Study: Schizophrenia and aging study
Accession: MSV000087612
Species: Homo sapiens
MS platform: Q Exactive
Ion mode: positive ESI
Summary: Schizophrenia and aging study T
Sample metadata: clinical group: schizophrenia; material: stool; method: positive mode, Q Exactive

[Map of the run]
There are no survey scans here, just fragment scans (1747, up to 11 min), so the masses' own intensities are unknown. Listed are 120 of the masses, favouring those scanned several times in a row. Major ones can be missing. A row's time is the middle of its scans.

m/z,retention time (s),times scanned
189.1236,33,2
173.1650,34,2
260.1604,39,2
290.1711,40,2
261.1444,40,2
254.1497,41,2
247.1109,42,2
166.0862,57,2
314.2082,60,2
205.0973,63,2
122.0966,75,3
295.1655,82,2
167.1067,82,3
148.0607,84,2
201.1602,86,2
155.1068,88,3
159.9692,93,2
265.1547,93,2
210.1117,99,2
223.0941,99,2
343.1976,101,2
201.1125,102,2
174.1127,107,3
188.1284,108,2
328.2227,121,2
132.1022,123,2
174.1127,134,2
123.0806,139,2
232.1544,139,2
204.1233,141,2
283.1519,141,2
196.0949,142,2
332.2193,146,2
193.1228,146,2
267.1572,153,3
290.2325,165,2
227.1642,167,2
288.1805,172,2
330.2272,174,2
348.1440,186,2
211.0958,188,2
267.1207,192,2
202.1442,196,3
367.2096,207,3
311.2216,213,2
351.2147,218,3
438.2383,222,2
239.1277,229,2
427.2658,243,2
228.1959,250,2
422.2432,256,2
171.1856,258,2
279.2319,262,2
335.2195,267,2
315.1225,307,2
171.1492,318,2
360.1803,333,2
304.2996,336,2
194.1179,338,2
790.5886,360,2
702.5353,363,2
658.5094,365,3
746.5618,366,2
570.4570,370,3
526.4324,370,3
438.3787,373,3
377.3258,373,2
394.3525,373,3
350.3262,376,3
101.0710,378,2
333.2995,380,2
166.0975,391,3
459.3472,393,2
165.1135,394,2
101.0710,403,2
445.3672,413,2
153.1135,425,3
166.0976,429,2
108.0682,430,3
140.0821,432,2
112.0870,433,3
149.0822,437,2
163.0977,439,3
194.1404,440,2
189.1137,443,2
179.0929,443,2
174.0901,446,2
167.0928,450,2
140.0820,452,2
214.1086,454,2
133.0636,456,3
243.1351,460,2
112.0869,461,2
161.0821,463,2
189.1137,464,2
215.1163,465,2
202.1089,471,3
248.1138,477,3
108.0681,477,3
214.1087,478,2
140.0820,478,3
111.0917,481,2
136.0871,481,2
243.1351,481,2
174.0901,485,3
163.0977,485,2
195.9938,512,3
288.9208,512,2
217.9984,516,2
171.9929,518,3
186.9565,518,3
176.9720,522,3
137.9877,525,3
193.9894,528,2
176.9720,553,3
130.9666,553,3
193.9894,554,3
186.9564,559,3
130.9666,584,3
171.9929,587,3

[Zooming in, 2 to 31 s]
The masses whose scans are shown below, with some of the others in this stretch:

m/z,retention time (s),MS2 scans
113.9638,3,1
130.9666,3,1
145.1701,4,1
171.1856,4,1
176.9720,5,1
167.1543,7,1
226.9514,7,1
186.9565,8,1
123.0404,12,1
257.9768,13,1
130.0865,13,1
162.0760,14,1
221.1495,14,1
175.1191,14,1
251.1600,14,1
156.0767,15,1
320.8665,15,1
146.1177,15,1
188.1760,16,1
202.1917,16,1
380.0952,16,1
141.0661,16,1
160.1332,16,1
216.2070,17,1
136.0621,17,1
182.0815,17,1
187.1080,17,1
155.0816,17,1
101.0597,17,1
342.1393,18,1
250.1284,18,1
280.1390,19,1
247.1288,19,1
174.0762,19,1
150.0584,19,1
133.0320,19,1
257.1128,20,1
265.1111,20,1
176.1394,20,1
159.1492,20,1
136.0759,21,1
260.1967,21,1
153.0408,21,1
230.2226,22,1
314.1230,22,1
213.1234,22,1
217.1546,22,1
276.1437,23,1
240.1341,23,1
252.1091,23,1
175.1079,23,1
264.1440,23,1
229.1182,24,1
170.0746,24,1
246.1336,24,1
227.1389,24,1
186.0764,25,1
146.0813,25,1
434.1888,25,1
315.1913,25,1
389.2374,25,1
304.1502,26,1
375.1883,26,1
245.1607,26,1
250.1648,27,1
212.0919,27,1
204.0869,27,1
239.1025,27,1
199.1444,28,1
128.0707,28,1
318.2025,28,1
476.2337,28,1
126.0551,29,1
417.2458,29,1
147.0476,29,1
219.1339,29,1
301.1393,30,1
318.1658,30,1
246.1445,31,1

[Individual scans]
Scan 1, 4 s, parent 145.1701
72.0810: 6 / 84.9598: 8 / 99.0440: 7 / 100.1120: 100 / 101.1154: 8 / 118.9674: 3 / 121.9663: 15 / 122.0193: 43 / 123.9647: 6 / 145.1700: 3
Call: Likely formula C8H20N2 ([M+H]+, ion C8H21N2+). Confidence 0.93. Class: Organonitrogen compounds.
Fragment ions: 145.1700: C8H21N2+ (precursor); 100.1120: C6H14N+; 72.0810: C4H10N+

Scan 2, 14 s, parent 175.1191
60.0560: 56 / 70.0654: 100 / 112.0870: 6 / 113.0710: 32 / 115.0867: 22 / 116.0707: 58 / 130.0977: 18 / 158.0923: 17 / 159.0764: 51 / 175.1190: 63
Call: Formula C6H14N4O2, ion [M+H]+. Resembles Arginine (N=C(N)NCCCC(N)C(=O)O) but not peak for peak; possibly an isomer.
Fragment ions: 175.1190: C6H15N4O2+ (precursor); 158.0923: C6H12N3O2+; 130.0977: C5H12N3O+; 116.0707: C5H10NO2+; 115.0867: C5H11N2O+; 113.0710: C5H9N2O+; 112.0870: C5H10N3+; 70.0654: C4H8N+

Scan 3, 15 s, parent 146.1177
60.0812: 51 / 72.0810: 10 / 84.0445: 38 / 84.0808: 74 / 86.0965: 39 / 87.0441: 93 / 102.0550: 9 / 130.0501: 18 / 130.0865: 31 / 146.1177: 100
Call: The ion is C7H16NO2+. Confidence 1.00.
Fragment ions: 146.1177: C7H16NO2+ (precursor); 130.0865: C6H12NO2+; 102.0550: C4H8NO2+; 87.0441: C4H7O2+; 86.0965: C5H12N+; 84.0808: C5H10N+; 84.0445: C4H6NO+; 72.0810: C4H10N+; 60.0812: C3H10N+

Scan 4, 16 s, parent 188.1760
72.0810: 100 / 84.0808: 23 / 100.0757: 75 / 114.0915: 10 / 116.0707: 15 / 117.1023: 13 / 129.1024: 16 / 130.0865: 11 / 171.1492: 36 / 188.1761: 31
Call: [M+H]+, C9H21N3O, CC(=O)NCCCNCCCCN, N1-Acetylspermidine [level 2].
Fragment ions: 188.1761: C9H22N3O+ (precursor); 171.1492: C9H19N2O+; 129.1024: C6H13N2O+ (*CNCCCNC(C)=O); 117.1023: C5H13N2O+ (*NCCCNC(C)=O); 114.0915: C6H12NO+; 100.0757: C5H10NO+ (*CCCNC(C)=O); 84.0808: C5H10N+; 72.0810: C4H10N+ (*CCCCN)

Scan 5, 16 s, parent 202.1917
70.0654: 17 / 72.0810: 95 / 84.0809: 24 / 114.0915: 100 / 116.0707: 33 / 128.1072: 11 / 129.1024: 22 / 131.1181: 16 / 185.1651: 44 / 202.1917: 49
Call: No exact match. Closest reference: N1-Acetylspermidine, CC(=O)NCCCNCCCCN ([M+H]+ 188.1757), shifted by +14.0157 (+CH2). So [M+H]+ of C10H23N3O. Probably one more CH2 (methylated form or homolog); the site is not known. The scaffold is a hypothesis.
Fragment ions: 202.1917: C10H24N3O+ (precursor); 185.1651: C10H21N2O+; 131.1181: C6H15N2O+; 129.1024: C6H13N2O+; 128.1072: C7H14NO+; 114.0915: C6H12NO+; 84.0809: C5H10N+; 72.0810: C4H10N+; 70.0654: C4H8N+

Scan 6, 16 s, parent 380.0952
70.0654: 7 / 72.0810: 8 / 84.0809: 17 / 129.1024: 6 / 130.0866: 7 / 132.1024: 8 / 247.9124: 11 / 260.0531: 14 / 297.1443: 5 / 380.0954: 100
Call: By mass alone: 132.1024 C6H14NO2+, 130.0866 C6H12NO2+, 129.1024 C6H13N2O+, 84.0809 C5H10N+, 72.0810 C4H10N+, 70.0654 C4H8N+. Often a marker: 84.0809 (lysine or pipecolate immonium), 70.0654 (proline immonium); isomers are possible.

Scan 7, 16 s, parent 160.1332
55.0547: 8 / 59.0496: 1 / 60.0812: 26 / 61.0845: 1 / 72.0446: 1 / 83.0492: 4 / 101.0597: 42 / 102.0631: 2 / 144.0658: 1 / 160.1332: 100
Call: The ion is C8H18NO2+. Confidence 1.00.
Fragment ions: 160.1332: C8H18NO2+ (precursor); 101.0597: C5H9O2+; 83.0492: C5H7O+; 60.0812: C3H10N+; 55.0547: C4H7+

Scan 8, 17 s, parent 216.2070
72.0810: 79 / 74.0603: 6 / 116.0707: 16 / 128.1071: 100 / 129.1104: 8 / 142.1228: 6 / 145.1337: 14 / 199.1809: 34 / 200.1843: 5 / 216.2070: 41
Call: Likely formula C11H25N3O ([M+H]+, ion C11H26N3O+). Confidence 0.99. Class: Carboximidic acids and derivatives.
Fragment ions: 216.2070: C11H26N3O+ (precursor); 199.1809: C11H23N2O+; 145.1337: C7H17N2O+; 142.1228: C8H16NO+; 128.1071: C7H14NO+; 74.0603: C3H8NO+; 72.0810: C4H10N+
Possible structures for C11H25N3O [M+H]+ (probability): 0.11 CCCC(=O)NCCCNCCCCN (in silico); 0.04 N-[3-(4-aminobutylamino)propyl]-2-methylpropanamide, CC(C)C(=O)NCCCNCCCCN (in silico); 0.85 none of these

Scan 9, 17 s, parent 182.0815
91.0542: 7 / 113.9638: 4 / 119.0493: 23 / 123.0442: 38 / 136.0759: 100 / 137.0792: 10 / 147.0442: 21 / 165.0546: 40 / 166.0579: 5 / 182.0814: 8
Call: Putatively Tyrosine (C9H11NO3, [M+H]+): NC(Cc1ccc(O)cc1)C(=O)O.
Fragment ions: 182.0814: C9H12NO3+ (precursor); 165.0546: C9H9O3+; 147.0442: C9H7O2+; 136.0759: C8H10NO+; 123.0442: C7H7O2+; 119.0493: C8H7O+; 91.0542: C7H7+

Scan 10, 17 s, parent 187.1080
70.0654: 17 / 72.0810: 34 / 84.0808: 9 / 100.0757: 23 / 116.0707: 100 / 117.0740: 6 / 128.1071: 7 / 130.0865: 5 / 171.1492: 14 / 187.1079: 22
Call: Likely formula C8H14N2O3 ([M+H]+, ion C8H15N2O3+). Confidence 0.96.
Fragment ions: 187.1079: C8H15N2O3+ (precursor); 130.0865: C6H12NO2+; 128.1071: C7H14NO+; 116.0707: C5H10NO2+; 100.0757: C5H10NO+; 84.0808: C5H10N+; 72.0810: C4H10N+; 70.0654: C4H8N+
Possible structures for C8H14N2O3 [M+H]+ (probability): 0.47 Alanyl-proline, CC(N)C(=O)N1CCCC1C(=O)O; 0.04 1-[2-(methylamino)acetyl]pyrrolidine-2-carboxylic acid, CNCC(=O)N1CCCC1C(=O)O; 0.49 none of these

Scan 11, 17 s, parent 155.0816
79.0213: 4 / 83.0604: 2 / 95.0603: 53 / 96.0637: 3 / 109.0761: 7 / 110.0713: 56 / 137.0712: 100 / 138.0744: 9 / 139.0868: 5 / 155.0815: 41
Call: Likely formula C7H10N2O2 ([M+H]+, ion C7H11N2O2+). Confidence 0.99.
Fragment ions: 155.0815: C7H11N2O2+ (precursor); 137.0712: C7H9N2O+; 109.0761: C6H9N2+; 95.0603: C5H7N2+
Possible structures for C7H10N2O2 [M+H]+ (probability): 0.13 3-(1-methylimidazol-4-yl)propanoic acid, Cn1cnc(CCC(=O)O)c1; 0.87 none of these

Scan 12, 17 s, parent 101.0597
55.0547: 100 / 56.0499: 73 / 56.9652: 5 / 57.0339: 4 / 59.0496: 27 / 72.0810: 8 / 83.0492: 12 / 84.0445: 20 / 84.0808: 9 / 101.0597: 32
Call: Likely formula C5H8O2 ([M+H]+, ion C5H9O2+). Confidence 0.97.
Fragment ions: 101.0597: C5H9O2+ (precursor); 83.0492: C5H7O+; 59.0496: C3H7O+; 55.0547: C4H7+
Possible structures for C5H8O2 [M+H]+ (probability): 0.24 5-valerolactone, O=C1CCCCO1; 0.05 4-pentenoic acid, C=CCCC(=O)O; 0.05 Gamma-Valerolactone, CC1CCC(=O)O1; 0.03 Glutaraldehyde, O=CCCCC=O; 0.63 none of these

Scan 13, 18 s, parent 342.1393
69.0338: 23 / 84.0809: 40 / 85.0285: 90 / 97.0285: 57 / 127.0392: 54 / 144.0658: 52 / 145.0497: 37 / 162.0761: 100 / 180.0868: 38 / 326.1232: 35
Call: The ion is C12H24NO10+. Confidence 1.00.
Fragment ions: 180.0868: C6H14NO5+; 162.0761: C6H12NO4+; 145.0497: C6H9O4+; 144.0658: C6H10NO3+; 127.0392: C6H7O3+; 97.0285: C5H5O2+; 85.0285: C4H5O2+; 84.0809: C5H10N+; 69.0338: C4H5O+

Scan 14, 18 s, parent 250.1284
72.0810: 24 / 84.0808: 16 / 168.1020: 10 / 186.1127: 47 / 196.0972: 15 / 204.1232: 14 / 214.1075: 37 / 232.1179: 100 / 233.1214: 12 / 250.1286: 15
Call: Likely formula C10H19NO6 ([M+H]+, ion C10H20NO6+). Confidence 0.92.
Fragment ions: 250.1286: C10H20NO6+ (precursor); 232.1179: C10H18NO5+; 214.1075: C10H16NO4+; 204.1232: C9H18NO4+; 196.0972: C10H14NO3+; 186.1127: C9H16NO3+; 168.1020: C9H14NO2+; 84.0808: C5H10N+; 72.0810: C4H10N+
Possible structures for C10H19NO6 [M+H]+ (probability): 0.12 CC(C)C(NCC1(O)OCC(O)C1O)C(=O)O (in silico); 0.08 CC(C)C(NCC(=O)C(O)C(O)CO)C(=O)O; 0.80 none of these

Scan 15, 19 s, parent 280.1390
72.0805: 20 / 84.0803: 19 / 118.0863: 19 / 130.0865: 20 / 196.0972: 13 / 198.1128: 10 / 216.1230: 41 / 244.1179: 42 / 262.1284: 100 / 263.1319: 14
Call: Likely formula C11H21NO7 ([M+H]+, ion C11H22NO7+). Confidence 0.99. Class: Carboxylic acids and derivatives.
Fragment ions: 262.1284: C11H20NO6+; 244.1179: C11H18NO5+; 216.1230: C10H18NO4+; 198.1128: C10H16NO3+; 196.0972: C10H14NO3+; 130.0865: C6H12NO2+; 118.0863: C5H12NO2+; 84.0803: C5H10N+; 72.0805: C4H10N+
Possible structures for C11H21NO7 [M+H]+ (probability): 0.16 N-(1-Deoxy-1-fructosyl)valine, CC(C)C(NCC1(O)OC(CO)C(O)C1O)C(=O)O; 0.08 CC(C)C(NCC(=O)C(O)C(O)C(O)CO)C(=O)O; 0.07 N-(1-deoxy-fructopyranos-1-yl)-valine betaine, CC(C)C(NCC1(O)OCC(O)C(O)C1O)C(=O)O; 0.69 none of these

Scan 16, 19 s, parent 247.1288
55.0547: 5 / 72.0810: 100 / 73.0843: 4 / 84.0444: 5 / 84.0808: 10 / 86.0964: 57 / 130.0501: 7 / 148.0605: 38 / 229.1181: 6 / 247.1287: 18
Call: Formula C10H18N2O5, ion [M+H]+. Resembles Val-Glu (CC(C)C(N)C(=O)NC(CCC(=O)O)C(=O)O) but not peak for peak; possibly an isomer.
Fragment ions: 247.1287: C10H19N2O5+ (precursor); 148.0605: C5H10NO4+; 130.0501: C5H8NO3+; 84.0444: C4H6NO+; 72.0810: C4H10N+; 55.0547: C4H7+

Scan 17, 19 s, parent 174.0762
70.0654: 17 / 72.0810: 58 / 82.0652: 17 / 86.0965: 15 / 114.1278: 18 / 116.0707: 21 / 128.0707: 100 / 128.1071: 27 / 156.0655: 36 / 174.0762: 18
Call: Likely formula C7H11NO4 ([M+H]+, ion C7H12NO4+). Confidence 0.92.
Fragment ions: 174.0762: C7H12NO4+ (precursor); 156.0655: C7H10NO3+; 128.0707: C6H10NO2+; 116.0707: C5H10NO2+; 86.0965: C5H12N+; 82.0652: C5H8N+; 72.0810: C4H10N+; 70.0654: C4H8N+

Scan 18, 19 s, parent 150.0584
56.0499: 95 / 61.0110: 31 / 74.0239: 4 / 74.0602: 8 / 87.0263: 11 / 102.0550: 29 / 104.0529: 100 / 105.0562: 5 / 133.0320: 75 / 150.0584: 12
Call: C5H11NO2S, seen as [M+H]+. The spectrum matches Methionine, S(C)CCC(N)C(=O)O (MSI level 2).
Fragment ions: 150.0584: C5H12NO2S+ (precursor); 133.0320: C5H9O2S+; 104.0529: C4H10NS+; 102.0550: C4H8NO2+; 87.0263: C4H7S+; 74.0602: C3H8NO+; 74.0239: C2H4NO2+; 61.0110: C2H5S+; 56.0499: C3H6N+

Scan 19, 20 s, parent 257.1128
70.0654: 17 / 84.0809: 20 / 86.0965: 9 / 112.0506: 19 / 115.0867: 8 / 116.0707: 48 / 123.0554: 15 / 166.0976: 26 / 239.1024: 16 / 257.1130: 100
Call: Best ion formula, uncertain: C11H17N2O5+. Confidence 0.59.
Fragment ions: 257.1130: C11H17N2O5+ (precursor); 239.1024: C11H15N2O4+; 123.0554: C6H7N2O+; 116.0707: C5H10NO2+; 115.0867: C5H11N2O+; 86.0965: C5H12N+; 84.0809: C5H10N+; 70.0654: C4H8N+

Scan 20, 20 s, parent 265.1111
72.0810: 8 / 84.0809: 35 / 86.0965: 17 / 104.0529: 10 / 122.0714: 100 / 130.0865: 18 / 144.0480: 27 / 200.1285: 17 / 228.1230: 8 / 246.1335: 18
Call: The ion is C12H17N4OS+. Confidence 1.00. Class: Diazines.
Fragment ions: 144.0480: C6H10NOS+; 122.0714: C6H8N3+; 104.0529: C4H10NS+; 86.0965: C5H12N+; 84.0809: C5H10N+; 72.0810: C4H10N+

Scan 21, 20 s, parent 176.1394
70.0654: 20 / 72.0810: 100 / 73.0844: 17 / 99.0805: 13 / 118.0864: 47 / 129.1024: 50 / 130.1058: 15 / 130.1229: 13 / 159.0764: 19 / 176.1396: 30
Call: Best ion formula, uncertain: C7H18N3O2+. Confidence 0.57. Class: Carboxylic acids and derivatives.
Fragment ions: 176.1396: C7H18N3O2+ (precursor); 129.1024: C6H13N2O+; 118.0864: C5H12NO2+; 99.0805: C6H11O+; 72.0810: C4H10N+; 70.0654: C4H8N+

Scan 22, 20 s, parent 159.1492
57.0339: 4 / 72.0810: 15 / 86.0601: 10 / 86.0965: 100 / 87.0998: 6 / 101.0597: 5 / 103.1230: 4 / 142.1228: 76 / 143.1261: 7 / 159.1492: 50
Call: Putatively C3:0 Cadaverine (C8H18N2O, [M+H]+): CCC(=O)NCCCCCN The isomer putrescine-C4:0 (CCCC(=O)NCCCCN) fits about as well.
Fragment ions: 159.1492: C8H19N2O+ (precursor); 142.1228: C8H16NO+; 103.1230: C5H15N2+; 86.0965: C5H12N+; 86.0601: C4H8NO+; 57.0339: C3H5O+

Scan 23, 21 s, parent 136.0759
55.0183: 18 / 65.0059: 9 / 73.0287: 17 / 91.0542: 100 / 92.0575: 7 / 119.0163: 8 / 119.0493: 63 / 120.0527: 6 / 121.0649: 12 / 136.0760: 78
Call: The ion is C8H10NO+. Possibly formed in the source. Confidence 1.00.
Fragment ions: 136.0760: C8H10NO+ (precursor); 119.0493: C8H7O+; 91.0542: C7H7+; 55.0183: C3H3O+

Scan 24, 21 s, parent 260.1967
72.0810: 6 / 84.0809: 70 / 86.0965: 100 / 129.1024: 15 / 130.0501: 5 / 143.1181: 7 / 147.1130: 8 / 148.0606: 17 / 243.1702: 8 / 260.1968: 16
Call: Likely formula C12H25N3O3 ([M+H]+, ion C12H26N3O3+). Confidence 0.99.
Fragment ions: 260.1968: C12H26N3O3+ (precursor); 243.1702: C12H23N2O3+; 147.1130: C6H15N2O2+; 143.1181: C7H15N2O+; 130.0501: C5H8NO3+; 129.1024: C6H13N2O+; 86.0965: C5H12N+; 84.0809: C5H10N+; 72.0810: C4H10N+
Possible structures for C12H25N3O3 [M+H]+ (probability): 0.17 isoleucyl-lysine, CCC(C)C(N)C(=O)NC(CCCCN)C(=O)O; 0.10 leucyllysine, CC(C)CC(N)C(=O)NC(CCCCN)C(=O)O; 0.04 H-Lys-Leu-OH, CC(C)CC(NC(=O)C(N)CCCCN)C(=O)O; 0.04 Lysyl-Isoleucine, CCC(C)C(NC(=O)C(N)CCCCN)C(=O)O; 0.65 none of these

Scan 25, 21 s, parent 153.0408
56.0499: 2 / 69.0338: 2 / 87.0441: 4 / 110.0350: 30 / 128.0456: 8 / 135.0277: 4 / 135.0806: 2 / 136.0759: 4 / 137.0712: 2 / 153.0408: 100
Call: Likely formula C5H4N4O2 ([M+H]+, ion C5H5N4O2+). Confidence 0.94.
Fragment ions: 153.0408: C5H5N4O2+ (precursor); 110.0350: C4H4N3O+
Possible structures for C5H4N4O2 [M+H]+ (probability): 0.11 Oxypurinol, O=c1nc2[nH][nH]cc-2c(=O)[nH]1; 0.89 none of these

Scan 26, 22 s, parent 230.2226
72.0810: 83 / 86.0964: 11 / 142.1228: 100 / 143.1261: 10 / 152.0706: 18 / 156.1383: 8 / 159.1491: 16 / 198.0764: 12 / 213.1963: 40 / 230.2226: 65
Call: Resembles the [M+H]+ spectrum of N1-Acetylspermidine (CC(=O)NCCCNCCCCN, m/z 188.1757); the precursor differs by +C3H6. Likely C12H27N3O, observed as [M+H]+. The link is tentative.
Fragment ions: 230.2226: C12H28N3O+ (precursor); 213.1963: C12H25N2O+; 159.1491: C8H19N2O+; 156.1383: C9H18NO+; 142.1228: C8H16NO+; 86.0964: C5H12N+; 72.0810: C4H10N+

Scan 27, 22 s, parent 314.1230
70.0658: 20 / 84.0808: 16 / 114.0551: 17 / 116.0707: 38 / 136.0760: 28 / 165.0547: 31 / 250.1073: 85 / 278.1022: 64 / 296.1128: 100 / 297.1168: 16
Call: Likely formula C14H19NO7 ([M+H]+, ion C14H20NO7+). Confidence 0.98. Class: Carboxylic acids and derivatives.
Fragment ions: 296.1128: C14H18NO6+; 278.1022: C14H16NO5+; 250.1073: C13H16NO4+; 165.0547: C9H9O3+; 136.0760: C8H10NO+; 116.0707: C5H10NO2+; 114.0551: C5H8NO2+; 84.0808: C5H10N+; 70.0658: C4H8N+
Possible structures for C14H19NO7 [M+H]+ (probability): 0.13 O=C(O)C(Cc1ccc(O)cc1)NCC1(O)OCC(O)C1O (in silico); 0.06 O=C(O)C(Cc1ccc(O)cc1)NCC(=O)C(O)C(O)CO (in silico); 0.81 none of these

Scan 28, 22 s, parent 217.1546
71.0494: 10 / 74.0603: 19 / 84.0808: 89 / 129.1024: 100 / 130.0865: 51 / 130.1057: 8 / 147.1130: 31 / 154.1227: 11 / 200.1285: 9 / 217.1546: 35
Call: [M+H]+, C10H20N2O3, CCCC(=O)NC(CCCCN)C(=O)O, Lys-C4:0 [level 2].
Fragment ions: 217.1546: C10H21N2O3+ (precursor); 200.1285: C10H18NO3+; 154.1227: C9H16NO+; 147.1130: C6H15N2O2+ (*NC(CCCCN)C(=O)O); 130.0865: C6H12NO2+ (*C(CCCCN)C(=O)O); 129.1024: C6H13N2O+; 84.0808: C5H10N+; 74.0603: C3H8NO+; 71.0494: C4H7O+ (*C(=O)CCC)

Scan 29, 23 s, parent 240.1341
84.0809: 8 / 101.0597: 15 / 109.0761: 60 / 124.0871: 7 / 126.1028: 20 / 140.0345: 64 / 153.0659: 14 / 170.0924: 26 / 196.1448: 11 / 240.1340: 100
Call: The ion is C11H18N3O3+. Confidence 1.00.
Fragment ions: 240.1340: C11H18N3O3+ (precursor); 196.1448: C10H18N3O+; 170.0924: C7H12N3O2+; 153.0659: C7H9N2O2+; 140.0345: C6H6NO3+; 126.1028: C6H12N3+; 124.0871: C6H10N3+; 109.0761: C6H9N2+; 101.0597: C5H9O2+; 84.0809: C5H10N+

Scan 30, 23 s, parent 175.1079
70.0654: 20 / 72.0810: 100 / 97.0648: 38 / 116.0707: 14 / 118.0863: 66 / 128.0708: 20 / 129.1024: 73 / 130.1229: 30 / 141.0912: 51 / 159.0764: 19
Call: Likely formula C7H14N2O3 ([M+H]+, ion C7H15N2O3+). Confidence 0.82.
Fragment ions: 159.0764: C6H11N2O3+; 129.1024: C6H13N2O+; 128.0708: C6H10NO2+; 118.0863: C5H12NO2+; 116.0707: C5H10NO2+; 97.0648: C6H9O+; 72.0810: C4H10N+; 70.0654: C4H8N+
Possible structures for C7H14N2O3 [M+H]+ (probability): 0.20 Gly-Val, CC(C)C(NC(=O)CN)C(=O)O; 0.80 none of these

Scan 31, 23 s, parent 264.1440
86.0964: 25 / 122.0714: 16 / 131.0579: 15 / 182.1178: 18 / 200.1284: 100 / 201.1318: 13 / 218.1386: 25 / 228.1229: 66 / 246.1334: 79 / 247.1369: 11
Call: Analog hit: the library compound | CC(C)CC(NC(C=O)C(O)C(O)C(O)CO)C(=O)O | [M+H]+ | delta -30.0106 | -CH2O. So [M+H]+ of C11H21NO6. The link is tentative.
Fragment ions: 246.1334: C11H20NO5+; 228.1229: C11H18NO4+; 218.1386: C10H20NO4+; 200.1284: C10H18NO3+; 182.1178: C10H16NO2+; 86.0964: C5H12N+

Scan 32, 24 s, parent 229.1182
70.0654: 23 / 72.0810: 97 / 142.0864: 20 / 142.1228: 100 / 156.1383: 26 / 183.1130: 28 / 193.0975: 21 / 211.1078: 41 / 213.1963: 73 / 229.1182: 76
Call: The ion is C10H17N2O4+. Confidence 1.00.
Fragment ions: 229.1182: C10H17N2O4+ (precursor); 211.1078: C10H15N2O3+; 193.0975: C10H13N2O2+; 183.1130: C9H15N2O2+; 142.1228: C8H16NO+; 142.0864: C7H12NO2+; 72.0810: C4H10N+; 70.0654: C4H8N+

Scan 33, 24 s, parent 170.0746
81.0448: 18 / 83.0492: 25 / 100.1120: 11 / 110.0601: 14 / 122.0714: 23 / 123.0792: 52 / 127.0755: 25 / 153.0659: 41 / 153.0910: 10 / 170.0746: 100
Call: [M+H]+ of C7H11N3S; best candidate, uncertain: 2-methyl-5-(methylsulfanylmethyl)pyrimidin-4-amine, CSCc1cnc(C)nc1N.

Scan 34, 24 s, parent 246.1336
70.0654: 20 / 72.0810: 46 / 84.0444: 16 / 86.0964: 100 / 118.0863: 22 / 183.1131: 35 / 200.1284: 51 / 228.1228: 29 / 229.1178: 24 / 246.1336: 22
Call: The ion is C11H20NO5+. Confidence 0.95.
Fragment ions: 246.1336: C11H20NO5+ (precursor); 228.1228: C11H18NO4+; 200.1284: C10H18NO3+; 118.0863: C5H12NO2+; 86.0964: C5H12N+; 84.0444: C4H6NO+; 72.0810: C4H10N+; 70.0654: C4H8N+

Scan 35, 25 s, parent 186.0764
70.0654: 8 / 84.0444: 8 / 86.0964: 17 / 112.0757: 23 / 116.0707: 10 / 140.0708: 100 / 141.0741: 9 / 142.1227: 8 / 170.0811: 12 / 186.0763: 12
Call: The ion is C8H12NO4+. Confidence 1.00.
Fragment ions: 186.0763: C8H12NO4+ (precursor); 140.0708: C7H10NO2+; 116.0707: C5H10NO2+; 112.0757: C6H10NO+; 86.0964: C5H12N+; 84.0444: C4H6NO+; 70.0654: C4H8N+
Possible structures for C8H11NO4 [M+H]+ (probability): 0.23 1-(2-oxopropanoyl)pyrrolidine-2-carboxylic acid, CC(=O)C(=O)N1CCCC1C(=O)O; 0.77 none of these

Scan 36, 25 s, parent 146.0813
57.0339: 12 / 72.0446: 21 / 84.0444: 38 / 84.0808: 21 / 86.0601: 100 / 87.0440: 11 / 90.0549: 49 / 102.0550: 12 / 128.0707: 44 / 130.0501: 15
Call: Likely formula C6H11NO3 ([M+H]+, ion C6H12NO3+). Confidence 0.98.
Fragment ions: 130.0501: C5H8NO3+; 128.0707: C6H10NO2+; 102.0550: C4H8NO2+; 90.0549: C3H8NO2+; 87.0440: C4H7O2+; 86.0601: C4H8NO+; 84.0808: C5H10N+; 84.0444: C4H6NO+; 72.0446: C3H6NO+; 57.0339: C3H5O+
Possible structures for C6H11NO3 [M+H]+ (probability): 0.07 N-Propionylalanine, CCC(=O)NC(C)C(=O)O; 0.05 3-(propanoylamino)propanoic acid, CCC(=O)NCCC(=O)O (in silico); 0.88 none of these

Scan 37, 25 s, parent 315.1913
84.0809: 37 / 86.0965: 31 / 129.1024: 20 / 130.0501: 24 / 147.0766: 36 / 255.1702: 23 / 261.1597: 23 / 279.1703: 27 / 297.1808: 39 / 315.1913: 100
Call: Best ion formula, uncertain: C15H27N2O5+. Confidence 0.85.
Fragment ions: 315.1913: C15H27N2O5+ (precursor); 297.1808: C15H25N2O4+; 279.1703: C15H23N2O3+; 261.1597: C15H21N2O2+; 255.1702: C13H23N2O3+; 147.0766: C5H11N2O3+; 130.0501: C5H8NO3+; 129.1024: C6H13N2O+; 86.0965: C5H12N+; 84.0809: C5H10N+

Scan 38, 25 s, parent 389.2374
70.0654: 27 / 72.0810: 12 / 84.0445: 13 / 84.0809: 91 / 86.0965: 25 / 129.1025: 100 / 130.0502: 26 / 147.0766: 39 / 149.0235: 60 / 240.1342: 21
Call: Likely formula C17H32N4O6 ([M+H]+, ion C17H33N4O6+). Confidence 0.97.
Fragment ions: 240.1342: C11H18N3O3+; 149.0235: C8H5O3+; 147.0766: C5H11N2O3+; 130.0502: C5H8NO3+; 129.1025: C6H13N2O+; 86.0965: C5H12N+; 84.0809: C5H10N+; 84.0445: C4H6NO+; 72.0810: C4H10N+; 70.0654: C4H8N+
Possible structures for C17H32N4O6 [M+H]+ (probability): 0.08 Lys-Glu-Ile, CCC(C)C(NC(=O)C(CCC(=O)O)NC(=O)C(N)CCCCN)C(=O)O; 0.08 Lys-Glu-Leu, CC(C)CC(NC(=O)C(CCC(=O)O)NC(=O)C(N)CCCCN)C(=O)O; 0.84 none of these

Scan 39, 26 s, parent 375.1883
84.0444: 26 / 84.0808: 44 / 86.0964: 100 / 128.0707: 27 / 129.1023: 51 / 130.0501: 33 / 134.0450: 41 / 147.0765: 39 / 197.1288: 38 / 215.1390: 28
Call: [M+H]+ of C15H26N4O7; a weak lead is Asp-Leu-Gln, CC(C)CC(NC(=O)C(N)CC(=O)O)C(=O)NC(CCC(N)=O)C(=O)O or something close to it. Confidence 0.51.
Fragment ions: 215.1390: C10H19N2O3+; 197.1288: C10H17N2O2+; 147.0765: C5H11N2O3+; 134.0450: C4H8NO4+; 130.0501: C5H8NO3+; 129.1023: C6H13N2O+; 128.0707: C6H10NO2+; 86.0964: C5H12N+; 84.0808: C5H10N+; 84.0444: C4H6NO+

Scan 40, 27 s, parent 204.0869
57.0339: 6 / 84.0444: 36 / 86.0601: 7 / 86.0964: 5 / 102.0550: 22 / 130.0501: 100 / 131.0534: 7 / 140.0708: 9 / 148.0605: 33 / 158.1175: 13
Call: [M+H]+ of C8H13NO5; a weak lead is 2-(propanoylamino)pentanedioic acid, CCC(=O)NC(CCC(=O)O)C(=O)O or something close to it. Confidence 0.59.
Fragment ions: 148.0605: C5H10NO4+; 140.0708: C7H10NO2+; 130.0501: C5H8NO3+; 102.0550: C4H8NO2+; 86.0964: C5H12N+; 86.0601: C4H8NO+; 84.0444: C4H6NO+; 57.0339: C3H5O+
Possible structures for C8H13NO5 [M+H]+ (probability): 0.42 2-(propanoylamino)pentanedioic acid, CCC(=O)NC(CCC(=O)O)C(=O)O; 0.58 none of these

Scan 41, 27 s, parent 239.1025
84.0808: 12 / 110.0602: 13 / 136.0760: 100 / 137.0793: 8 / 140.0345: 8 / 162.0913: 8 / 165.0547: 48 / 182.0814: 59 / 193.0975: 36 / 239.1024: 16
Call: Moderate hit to Gly-Tyr, NCC(=O)NC(Cc1ccc(O)cc1)C(=O)O; C11H14N2O4 as [M+H]+. The formula is firmer than the structure.
Fragment ions: 239.1024: C11H15N2O4+ (precursor); 193.0975: C10H13N2O2+; 182.0814: C9H12NO3+; 165.0547: C9H9O3+; 140.0345: C6H6NO3+; 136.0760: C8H10NO+; 84.0808: C5H10N+

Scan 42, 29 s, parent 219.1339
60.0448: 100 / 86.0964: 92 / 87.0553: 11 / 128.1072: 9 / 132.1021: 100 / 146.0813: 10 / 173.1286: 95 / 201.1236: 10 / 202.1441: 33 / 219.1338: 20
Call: Putatively Serylleucine (C9H18N2O4, [M+H]+): CC(C)CC(NC(=O)C(N)CO)C(=O)O Alternative with the same formula: Ser-Ile (CCC(C)C(NC(=O)C(N)CO)C(=O)O).
Fragment ions: 219.1338: C9H19N2O4+ (precursor); 201.1236: C9H17N2O3+; 173.1286: C8H17N2O2+; 132.1021: C6H14NO2+; 128.1072: C7H14NO+; 87.0553: C3H7N2O+; 86.0964: C5H12N+; 60.0448: C2H6NO+

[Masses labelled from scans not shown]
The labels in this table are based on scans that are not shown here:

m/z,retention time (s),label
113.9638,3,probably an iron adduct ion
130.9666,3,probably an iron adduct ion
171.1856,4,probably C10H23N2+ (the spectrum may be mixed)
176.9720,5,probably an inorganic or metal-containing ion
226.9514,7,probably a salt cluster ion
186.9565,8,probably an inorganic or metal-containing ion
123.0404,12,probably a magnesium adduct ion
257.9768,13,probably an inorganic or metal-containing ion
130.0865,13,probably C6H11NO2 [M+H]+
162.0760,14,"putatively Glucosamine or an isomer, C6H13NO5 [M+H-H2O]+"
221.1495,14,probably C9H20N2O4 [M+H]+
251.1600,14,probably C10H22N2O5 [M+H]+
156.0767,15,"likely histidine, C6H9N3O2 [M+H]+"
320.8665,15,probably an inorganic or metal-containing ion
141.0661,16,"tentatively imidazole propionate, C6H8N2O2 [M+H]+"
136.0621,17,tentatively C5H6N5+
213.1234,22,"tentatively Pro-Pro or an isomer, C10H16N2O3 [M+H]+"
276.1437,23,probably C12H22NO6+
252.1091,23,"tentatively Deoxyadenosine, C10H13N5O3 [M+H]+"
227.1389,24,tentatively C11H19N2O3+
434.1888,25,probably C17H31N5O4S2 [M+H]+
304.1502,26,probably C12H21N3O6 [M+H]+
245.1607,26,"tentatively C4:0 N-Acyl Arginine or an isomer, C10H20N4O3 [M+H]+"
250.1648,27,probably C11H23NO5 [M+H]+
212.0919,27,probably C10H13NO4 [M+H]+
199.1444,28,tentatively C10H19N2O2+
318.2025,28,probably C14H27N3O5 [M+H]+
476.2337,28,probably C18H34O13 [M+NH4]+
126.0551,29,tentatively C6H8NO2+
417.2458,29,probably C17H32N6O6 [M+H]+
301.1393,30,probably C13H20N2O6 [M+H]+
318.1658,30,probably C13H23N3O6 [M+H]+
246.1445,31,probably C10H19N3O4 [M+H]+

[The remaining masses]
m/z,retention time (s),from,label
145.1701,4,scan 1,probably C8H20N2 [M+H]+
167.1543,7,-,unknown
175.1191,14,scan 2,"tentatively Arginine or an isomer, C6H14N4O2 [M+H]+"
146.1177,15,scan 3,C7H16NO2+
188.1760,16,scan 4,"putatively N1-Acetylspermidine, C9H21N3O [M+H]+"
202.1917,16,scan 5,probably C10H23N3O [M+H]+
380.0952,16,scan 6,unknown
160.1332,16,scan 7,C8H18NO2+
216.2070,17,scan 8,probably C11H25N3O [M+H]+
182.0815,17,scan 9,"putatively Tyrosine, C9H11NO3 [M+H]+"
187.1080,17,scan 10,probably C8H14N2O3 [M+H]+
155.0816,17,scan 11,probably C7H10N2O2 [M+H]+
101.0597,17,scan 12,probably C5H8O2 [M+H]+
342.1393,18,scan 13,C12H24NO10+
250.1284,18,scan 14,probably C10H19NO6 [M+H]+
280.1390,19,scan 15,probably C11H21NO7 [M+H]+
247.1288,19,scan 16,"tentatively Val-Glu or an isomer, C10H18N2O5 [M+H]+"
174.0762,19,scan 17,probably C7H11NO4 [M+H]+
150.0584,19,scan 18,"putatively Methionine, C5H11NO2S [M+H]+"
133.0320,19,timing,probably [M+H-NH3]+ of the molecule that gives 150.0584 (putatively Methionine)
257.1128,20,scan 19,tentatively C11H17N2O5+
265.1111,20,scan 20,C12H17N4OS+
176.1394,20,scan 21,tentatively C7H18N3O2+
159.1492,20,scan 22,"putatively C3:0 Cadaverine or an isomer, C8H18N2O [M+H]+"
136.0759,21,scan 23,C8H10NO+
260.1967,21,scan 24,probably C12H25N3O3 [M+H]+
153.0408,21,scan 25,probably C5H4N4O2 [M+H]+
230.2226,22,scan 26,probably C12H27N3O [M+H]+
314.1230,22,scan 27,probably C14H19NO7 [M+H]+
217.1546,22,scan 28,"putatively Lys-C4:0, C10H20N2O3 [M+H]+"
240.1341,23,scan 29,C11H18N3O3+
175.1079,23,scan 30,probably C7H14N2O3 [M+H]+
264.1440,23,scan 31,probably C11H21NO6 [M+H]+
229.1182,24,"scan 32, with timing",probably [M+NH4]+ of the molecule that gives 212.0919 (C10H13NO4)
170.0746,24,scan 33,"tentatively 2-methyl-5-(methylsulfanylmethyl)pyrimidin-4-amine, C7H11N3S [M+H]+"
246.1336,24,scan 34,C11H20NO5+
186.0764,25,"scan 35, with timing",probably [M+H-H2O]+ of the molecule that gives 204.0869 (tentatively 2-(propanoylamino)pentanedioic acid or an isomer)
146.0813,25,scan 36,probably C6H11NO3 [M+H]+
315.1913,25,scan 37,tentatively C15H27N2O5+
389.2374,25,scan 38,probably C17H32N4O6 [M+H]+
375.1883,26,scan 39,"tentatively Asp-Leu-Gln or an isomer, C15H26N4O7 [M+H]+"
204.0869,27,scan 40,"tentatively 2-(propanoylamino)pentanedioic acid or an isomer, C8H13NO5 [M+H]+"
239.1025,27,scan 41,"tentatively Gly-Tyr or an isomer, C11H14N2O4 [M+H]+"
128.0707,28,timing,probably [M+H-H2O]+ of the molecule that gives 146.0813 (C6H11NO3)
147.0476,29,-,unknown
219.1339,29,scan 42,"putatively Serylleucine or an isomer, C9H18N2O4 [M+H]+"

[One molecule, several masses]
- At 19 s, 2 masses probably come from one molecule, putatively Methionine (C5H11NO2S): 150.0584 [M+H]+ and 133.0320 [M+H-NH3]+.
- At 25 s, 2 masses probably come from one molecule, C6H11NO3: 146.0813 [M+H]+ and 128.0707 [M+H-H2O]+.
- At 27 s, 2 masses probably come from one molecule, C10H13NO4: 212.0919 [M+H]+ and 229.1182 [M+NH4]+.
- At 27 s, 2 masses probably come from one molecule, tentatively 2-(propanoylamino)pentanedioic acid or an isomer (C8H13NO5): 204.0869 [M+H]+ and 186.0764 [M+H-H2O]+.